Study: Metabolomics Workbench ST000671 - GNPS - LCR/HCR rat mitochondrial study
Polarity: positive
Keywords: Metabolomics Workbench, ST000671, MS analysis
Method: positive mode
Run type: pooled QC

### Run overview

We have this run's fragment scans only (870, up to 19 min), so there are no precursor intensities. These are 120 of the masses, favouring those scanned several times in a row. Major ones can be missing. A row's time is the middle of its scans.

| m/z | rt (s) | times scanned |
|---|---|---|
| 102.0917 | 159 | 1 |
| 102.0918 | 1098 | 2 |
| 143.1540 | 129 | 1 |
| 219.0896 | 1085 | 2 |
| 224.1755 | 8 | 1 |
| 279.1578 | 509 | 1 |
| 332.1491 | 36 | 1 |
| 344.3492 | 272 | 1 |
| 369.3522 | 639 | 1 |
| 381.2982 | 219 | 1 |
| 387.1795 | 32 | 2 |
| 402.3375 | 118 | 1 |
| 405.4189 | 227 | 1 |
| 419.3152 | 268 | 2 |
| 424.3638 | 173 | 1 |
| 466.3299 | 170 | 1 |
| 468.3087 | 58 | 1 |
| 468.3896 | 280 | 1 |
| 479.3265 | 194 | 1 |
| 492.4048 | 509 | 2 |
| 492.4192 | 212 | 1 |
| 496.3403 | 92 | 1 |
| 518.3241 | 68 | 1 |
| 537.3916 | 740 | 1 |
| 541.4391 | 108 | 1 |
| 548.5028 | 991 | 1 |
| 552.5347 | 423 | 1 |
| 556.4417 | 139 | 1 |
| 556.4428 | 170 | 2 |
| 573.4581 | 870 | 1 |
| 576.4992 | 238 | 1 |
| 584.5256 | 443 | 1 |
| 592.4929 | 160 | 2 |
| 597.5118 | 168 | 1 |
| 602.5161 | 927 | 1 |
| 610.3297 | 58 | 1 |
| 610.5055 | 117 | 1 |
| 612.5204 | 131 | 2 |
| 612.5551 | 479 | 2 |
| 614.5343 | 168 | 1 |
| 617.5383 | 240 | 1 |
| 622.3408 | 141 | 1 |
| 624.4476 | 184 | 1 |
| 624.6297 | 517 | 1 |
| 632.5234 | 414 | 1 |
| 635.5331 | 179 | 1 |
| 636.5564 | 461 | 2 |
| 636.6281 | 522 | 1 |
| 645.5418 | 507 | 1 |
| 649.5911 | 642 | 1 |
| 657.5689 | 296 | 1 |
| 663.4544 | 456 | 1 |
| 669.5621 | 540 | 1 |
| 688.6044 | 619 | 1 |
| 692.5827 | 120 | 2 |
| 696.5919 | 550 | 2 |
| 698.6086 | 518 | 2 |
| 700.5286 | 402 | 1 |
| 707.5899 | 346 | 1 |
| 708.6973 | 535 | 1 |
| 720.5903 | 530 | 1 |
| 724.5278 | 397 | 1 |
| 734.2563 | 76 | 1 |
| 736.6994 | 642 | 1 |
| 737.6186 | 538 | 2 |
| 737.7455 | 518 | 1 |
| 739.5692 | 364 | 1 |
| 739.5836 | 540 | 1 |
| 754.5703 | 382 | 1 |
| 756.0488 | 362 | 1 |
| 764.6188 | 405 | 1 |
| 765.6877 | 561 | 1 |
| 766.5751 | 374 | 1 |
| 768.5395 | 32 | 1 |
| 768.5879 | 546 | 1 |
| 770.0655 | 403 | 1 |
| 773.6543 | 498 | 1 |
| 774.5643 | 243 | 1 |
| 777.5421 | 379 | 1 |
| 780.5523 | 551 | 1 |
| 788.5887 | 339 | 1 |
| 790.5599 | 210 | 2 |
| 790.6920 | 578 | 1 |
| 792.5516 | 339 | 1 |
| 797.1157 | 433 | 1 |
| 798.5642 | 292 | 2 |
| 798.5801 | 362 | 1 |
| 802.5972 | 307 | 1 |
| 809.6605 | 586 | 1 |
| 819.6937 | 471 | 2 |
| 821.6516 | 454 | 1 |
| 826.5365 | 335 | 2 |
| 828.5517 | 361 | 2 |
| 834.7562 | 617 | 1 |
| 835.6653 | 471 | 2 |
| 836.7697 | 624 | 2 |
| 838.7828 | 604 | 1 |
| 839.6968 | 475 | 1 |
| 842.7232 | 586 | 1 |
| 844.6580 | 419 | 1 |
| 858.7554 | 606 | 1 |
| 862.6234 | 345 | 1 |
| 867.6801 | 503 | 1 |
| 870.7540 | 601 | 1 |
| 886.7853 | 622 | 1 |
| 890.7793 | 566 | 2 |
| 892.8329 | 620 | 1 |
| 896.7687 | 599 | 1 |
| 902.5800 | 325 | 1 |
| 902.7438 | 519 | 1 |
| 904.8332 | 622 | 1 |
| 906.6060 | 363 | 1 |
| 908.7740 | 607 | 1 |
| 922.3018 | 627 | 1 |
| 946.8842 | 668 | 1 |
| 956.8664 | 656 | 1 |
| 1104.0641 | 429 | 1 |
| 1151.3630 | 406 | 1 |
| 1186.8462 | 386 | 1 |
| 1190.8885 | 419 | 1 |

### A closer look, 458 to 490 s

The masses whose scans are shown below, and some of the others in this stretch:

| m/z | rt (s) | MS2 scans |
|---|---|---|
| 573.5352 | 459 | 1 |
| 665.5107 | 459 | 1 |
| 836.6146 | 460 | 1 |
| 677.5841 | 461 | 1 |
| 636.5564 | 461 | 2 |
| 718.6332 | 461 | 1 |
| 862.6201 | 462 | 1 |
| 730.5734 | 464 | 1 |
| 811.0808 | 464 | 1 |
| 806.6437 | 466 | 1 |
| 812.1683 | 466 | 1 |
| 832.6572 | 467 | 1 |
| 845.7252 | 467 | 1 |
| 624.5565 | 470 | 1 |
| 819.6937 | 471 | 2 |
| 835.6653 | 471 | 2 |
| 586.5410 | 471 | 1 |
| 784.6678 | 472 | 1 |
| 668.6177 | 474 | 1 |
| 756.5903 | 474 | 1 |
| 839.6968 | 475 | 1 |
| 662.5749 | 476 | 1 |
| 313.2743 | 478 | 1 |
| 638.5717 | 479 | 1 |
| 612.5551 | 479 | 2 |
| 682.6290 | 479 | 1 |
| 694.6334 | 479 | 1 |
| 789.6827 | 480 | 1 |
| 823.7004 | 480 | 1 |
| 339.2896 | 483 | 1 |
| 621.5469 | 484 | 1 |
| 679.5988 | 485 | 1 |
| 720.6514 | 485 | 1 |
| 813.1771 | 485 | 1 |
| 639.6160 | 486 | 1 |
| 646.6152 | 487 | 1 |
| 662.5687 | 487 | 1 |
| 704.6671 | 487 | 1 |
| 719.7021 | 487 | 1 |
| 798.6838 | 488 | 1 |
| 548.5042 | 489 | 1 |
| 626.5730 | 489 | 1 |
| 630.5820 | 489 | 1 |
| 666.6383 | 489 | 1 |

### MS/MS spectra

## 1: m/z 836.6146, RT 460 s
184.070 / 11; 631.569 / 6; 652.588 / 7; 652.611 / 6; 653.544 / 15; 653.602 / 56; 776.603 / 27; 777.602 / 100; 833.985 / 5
Probably PC 38:2, C46H88NO8P, as [M+Na]+. Another ion of the same compound would help confirm this.

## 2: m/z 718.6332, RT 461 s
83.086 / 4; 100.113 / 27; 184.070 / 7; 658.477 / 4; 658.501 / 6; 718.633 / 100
Low-mass fragments fit 100.113 C6H14N+, 83.086 C6H11+.

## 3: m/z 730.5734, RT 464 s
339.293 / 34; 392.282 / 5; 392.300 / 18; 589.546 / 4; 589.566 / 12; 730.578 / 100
Composition C41H81NO7P+; not identified further. Class: Glycerophospholipids.
Peak formulas, by exact mass:
339.293 C24H37N+•
392.282 C23H38NO4+
589.566 C36H78O3P+
730.578 C41H81NO7P+ precursor

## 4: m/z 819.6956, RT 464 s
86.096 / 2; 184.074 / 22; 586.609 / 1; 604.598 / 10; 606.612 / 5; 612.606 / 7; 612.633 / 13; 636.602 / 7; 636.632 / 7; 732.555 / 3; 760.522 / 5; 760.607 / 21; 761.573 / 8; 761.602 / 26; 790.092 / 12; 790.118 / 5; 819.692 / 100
Best ion formula, uncertain: C46H96N2O7P+.

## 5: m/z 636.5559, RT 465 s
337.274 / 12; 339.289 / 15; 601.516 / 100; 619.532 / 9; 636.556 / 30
Best ion formula, uncertain: C39H74NO5+. Another ion of the same compound would help confirm this.

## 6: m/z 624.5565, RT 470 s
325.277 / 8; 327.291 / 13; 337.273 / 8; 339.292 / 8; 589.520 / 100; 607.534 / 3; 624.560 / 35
Best ion formula, uncertain: C38H74NO5+.
Peak formulas, by exact mass:
327.291 C20H39O3+
337.273 C21H37O3+
339.292 C21H39O3+
589.520 C38H69O4+ (loss of H2O + NH3)
624.560 C38H74NO5+ precursor

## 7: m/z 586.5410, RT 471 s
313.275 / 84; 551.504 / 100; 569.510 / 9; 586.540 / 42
Lipid: DG 16:0_16:0 (C35H68O5, [M+NH4]+).
Peak formulas, by exact mass:
313.275 C19H37O3+
551.504 C35H67O4+ (loss of H2O + NH3)
586.540 C35H72NO5+ precursor

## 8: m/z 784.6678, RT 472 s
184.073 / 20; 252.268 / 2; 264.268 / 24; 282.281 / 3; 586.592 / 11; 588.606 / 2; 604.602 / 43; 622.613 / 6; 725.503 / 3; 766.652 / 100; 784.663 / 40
C46H90NO8+; most likely C46H89NO8 as [M+H]+. No structure assigned. Class: Sphingolipids.
Peak formulas, by exact mass:
264.268 C18H34N+
586.592 C40H76NO+
604.602 C40H78NO2+
622.613 C40H80NO3+
766.652 C46H88NO7+ (loss of H2O)
784.663 C46H90NO8+ precursor

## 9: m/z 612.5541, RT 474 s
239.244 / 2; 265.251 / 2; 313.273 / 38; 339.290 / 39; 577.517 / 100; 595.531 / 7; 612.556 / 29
Fragments are those of a diacylglycerol. Mass fits DG 16:0_18:1, C37H70O5, as [M+NH4]+.
Peak formulas, by exact mass:
313.273 C19H37O3+
339.290 C21H39O3+
577.517 C37H69O4+ (loss of H2O + NH3)
595.531 C37H71O5+ (loss of NH3)
612.556 C37H74NO5+ precursor

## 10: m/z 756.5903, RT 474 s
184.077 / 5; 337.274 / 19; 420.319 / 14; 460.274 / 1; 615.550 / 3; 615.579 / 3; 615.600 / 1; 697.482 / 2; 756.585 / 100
Tentative formulas, best first: C43H83NO7P+, score 0.65. The first would be C43H82NO7P as [M+H]+. If C43H83NO7P+: fragments: 615.550 C37H76O4P+, 337.274 C21H37O3+, 184.077 C12H10NO+.

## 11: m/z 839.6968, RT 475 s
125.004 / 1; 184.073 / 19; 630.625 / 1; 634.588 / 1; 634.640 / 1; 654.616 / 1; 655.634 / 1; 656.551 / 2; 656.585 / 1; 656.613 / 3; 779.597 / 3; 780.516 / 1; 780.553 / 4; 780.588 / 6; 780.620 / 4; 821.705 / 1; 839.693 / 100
Lipid: SM 44:3;O2 (C49H95N2O6P, [M+H]+). Only the total of carbons and double bonds is known.
Peak formulas, by exact mass:
184.073 C5H15NO4P+
839.693 C49H96N2O6P+ precursor

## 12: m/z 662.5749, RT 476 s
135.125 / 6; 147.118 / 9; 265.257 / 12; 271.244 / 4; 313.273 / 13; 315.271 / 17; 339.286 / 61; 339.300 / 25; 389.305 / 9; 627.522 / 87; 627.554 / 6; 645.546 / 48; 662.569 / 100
Best ion formula, uncertain: C41H76NO5+.

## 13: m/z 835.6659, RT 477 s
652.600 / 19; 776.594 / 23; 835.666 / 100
C47H93N2NaO6P+; most likely C47H93N2O6P as [M+Na]+. No structure assigned.
Peak formulas, by exact mass:
776.594 C44H84NNaO6P+ (loss of C3H9N)
835.666 C47H93N2NaO6P+ precursor

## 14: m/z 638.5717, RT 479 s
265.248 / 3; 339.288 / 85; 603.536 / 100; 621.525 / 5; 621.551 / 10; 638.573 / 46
[M+NH4]+ of DG 18:1_18:1, C39H72O5 (rule-based lipid annotation).
Peak formulas, by exact mass:
339.288 C21H39O3+
603.536 C39H71O4+ (loss of H2O + NH3)
638.573 C39H76NO5+ precursor

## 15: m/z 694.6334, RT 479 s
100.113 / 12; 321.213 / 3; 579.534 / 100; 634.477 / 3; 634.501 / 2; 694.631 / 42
Best ion formula, uncertain: C43H84NO5+.
Peak formulas, by exact mass:
100.113 C6H14N+
579.534 C37H71O4+
694.631 C43H84NO5+ precursor

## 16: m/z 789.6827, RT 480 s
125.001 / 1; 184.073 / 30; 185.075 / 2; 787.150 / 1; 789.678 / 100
Fragments are those of a sphingomyelin. Mass fits SM 40:0;O2, C45H93N2O6P, as [M+H]+.
Peak formulas, by exact mass:
184.073 C5H15NO4P+
789.678 C45H94N2O6P+ precursor

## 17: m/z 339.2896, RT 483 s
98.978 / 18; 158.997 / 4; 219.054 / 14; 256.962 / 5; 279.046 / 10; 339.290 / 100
Best ion formula, uncertain: C21H39O3+.

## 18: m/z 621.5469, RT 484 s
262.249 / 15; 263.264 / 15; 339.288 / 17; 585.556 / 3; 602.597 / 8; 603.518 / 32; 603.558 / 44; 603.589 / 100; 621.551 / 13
Best ion formula, uncertain: C39H73O5+. A better scan would help confirm this. Some main peaks are unassigned, so the spectrum may be mixed.

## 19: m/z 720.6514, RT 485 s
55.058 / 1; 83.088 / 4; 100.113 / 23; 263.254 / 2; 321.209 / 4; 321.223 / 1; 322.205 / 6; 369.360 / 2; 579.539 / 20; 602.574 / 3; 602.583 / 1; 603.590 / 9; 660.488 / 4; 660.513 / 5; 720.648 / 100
Best ion formula, uncertain: C45H86NO5+.
Candidates for C45H85NO5 [M+H]+, with the chance of each:
CCCCCCCCC=CCCCCCCCC(=O)OCC(COCCN(CC)CC)OC(=O)CCCCCCCC=CCCCCCCCC 0.25
none of these 0.75
Peak formulas, by exact mass:
100.113 C6H14N+
321.223 C23H29O+
579.539 C37H71O4+
602.574 C36H76NO5+
603.590 C44H75+
720.648 C45H86NO5+ precursor

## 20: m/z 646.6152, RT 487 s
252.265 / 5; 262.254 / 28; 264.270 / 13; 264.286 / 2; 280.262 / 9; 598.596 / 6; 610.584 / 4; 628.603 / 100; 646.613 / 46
C42H80NO3+; most likely C42H79NO3 as [M+H]+. No structure assigned. Class: Sphingolipids.
Peak formulas, by exact mass:
262.254 C18H32N+
264.270 C18H34N+
280.262 C18H34NO+
598.596 C41H76NO+ (loss of CH4O2)
628.603 C42H78NO2+ (loss of H2O)
646.613 C42H80NO3+ precursor

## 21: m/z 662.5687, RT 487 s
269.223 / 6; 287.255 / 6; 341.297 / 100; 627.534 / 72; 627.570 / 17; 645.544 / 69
Reads as inorganic or metal-containing ion.

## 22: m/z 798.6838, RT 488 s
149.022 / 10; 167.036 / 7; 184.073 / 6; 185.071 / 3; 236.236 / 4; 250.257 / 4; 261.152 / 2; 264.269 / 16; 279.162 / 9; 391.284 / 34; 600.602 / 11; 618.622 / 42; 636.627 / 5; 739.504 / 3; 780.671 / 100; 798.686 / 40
C47H92NO8+; most likely C47H91NO8 as [M+H]+. No structure assigned.
Peak formulas, by exact mass:
264.269 C18H34N+
391.284 C24H39O4+
618.622 C41H80NO2+
636.627 C41H82NO3+
780.671 C47H90NO7+ (loss of H2O)
798.686 C47H92NO8+ precursor

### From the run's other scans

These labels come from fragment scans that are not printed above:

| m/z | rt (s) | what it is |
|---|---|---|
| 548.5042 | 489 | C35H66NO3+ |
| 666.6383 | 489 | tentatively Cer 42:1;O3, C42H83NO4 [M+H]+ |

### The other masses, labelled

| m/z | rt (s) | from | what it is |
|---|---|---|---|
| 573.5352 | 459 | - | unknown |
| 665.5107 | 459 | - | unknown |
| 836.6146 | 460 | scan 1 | likely PC 38:2, C46H88NO8P [M+Na]+ |
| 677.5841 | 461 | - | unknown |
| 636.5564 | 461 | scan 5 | tentatively C39H74NO5+ |
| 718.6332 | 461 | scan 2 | unknown |
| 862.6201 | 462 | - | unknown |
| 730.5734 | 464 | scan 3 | C41H81NO7P+ |
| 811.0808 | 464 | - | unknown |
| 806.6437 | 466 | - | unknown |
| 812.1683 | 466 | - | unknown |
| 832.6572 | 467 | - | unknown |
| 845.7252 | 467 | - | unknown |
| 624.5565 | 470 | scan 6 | tentatively C38H74NO5+ |
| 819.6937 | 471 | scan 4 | tentatively C46H96N2O7P+ |
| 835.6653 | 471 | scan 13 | probably C47H93N2O6P [M+Na]+ |
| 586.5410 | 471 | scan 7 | DG 16:0_16:0, C35H68O5 [M+NH4]+ |
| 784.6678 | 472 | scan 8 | probably C46H89NO8 [M+H]+ |
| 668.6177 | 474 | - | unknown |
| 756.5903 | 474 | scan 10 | unknown |
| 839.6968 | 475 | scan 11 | SM 44:3;O2, C49H95N2O6P [M+H]+ |
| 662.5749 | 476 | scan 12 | tentatively C41H76NO5+ |
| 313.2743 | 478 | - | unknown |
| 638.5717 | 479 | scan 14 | DG 18:1_18:1, C39H72O5 [M+NH4]+ |
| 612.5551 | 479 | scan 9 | DG 16:0_18:1, C37H70O5 [M+NH4]+ |
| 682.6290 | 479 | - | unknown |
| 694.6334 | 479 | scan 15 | tentatively C43H84NO5+ |
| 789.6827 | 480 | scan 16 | SM 40:0;O2, C45H93N2O6P [M+H]+ |
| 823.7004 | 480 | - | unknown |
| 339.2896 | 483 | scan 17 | tentatively C21H39O3+ |
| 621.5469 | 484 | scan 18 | tentatively C39H73O5+ (the spectrum may be mixed) |
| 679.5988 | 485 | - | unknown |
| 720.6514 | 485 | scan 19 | tentatively C45H86NO5+ |
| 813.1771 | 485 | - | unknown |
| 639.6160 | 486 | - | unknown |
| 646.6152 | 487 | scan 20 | probably C42H79NO3 [M+H]+ |
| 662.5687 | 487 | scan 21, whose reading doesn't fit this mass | unknown |
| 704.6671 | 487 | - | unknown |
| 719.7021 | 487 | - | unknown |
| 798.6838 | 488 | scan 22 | probably C47H91NO8 [M+H]+ |
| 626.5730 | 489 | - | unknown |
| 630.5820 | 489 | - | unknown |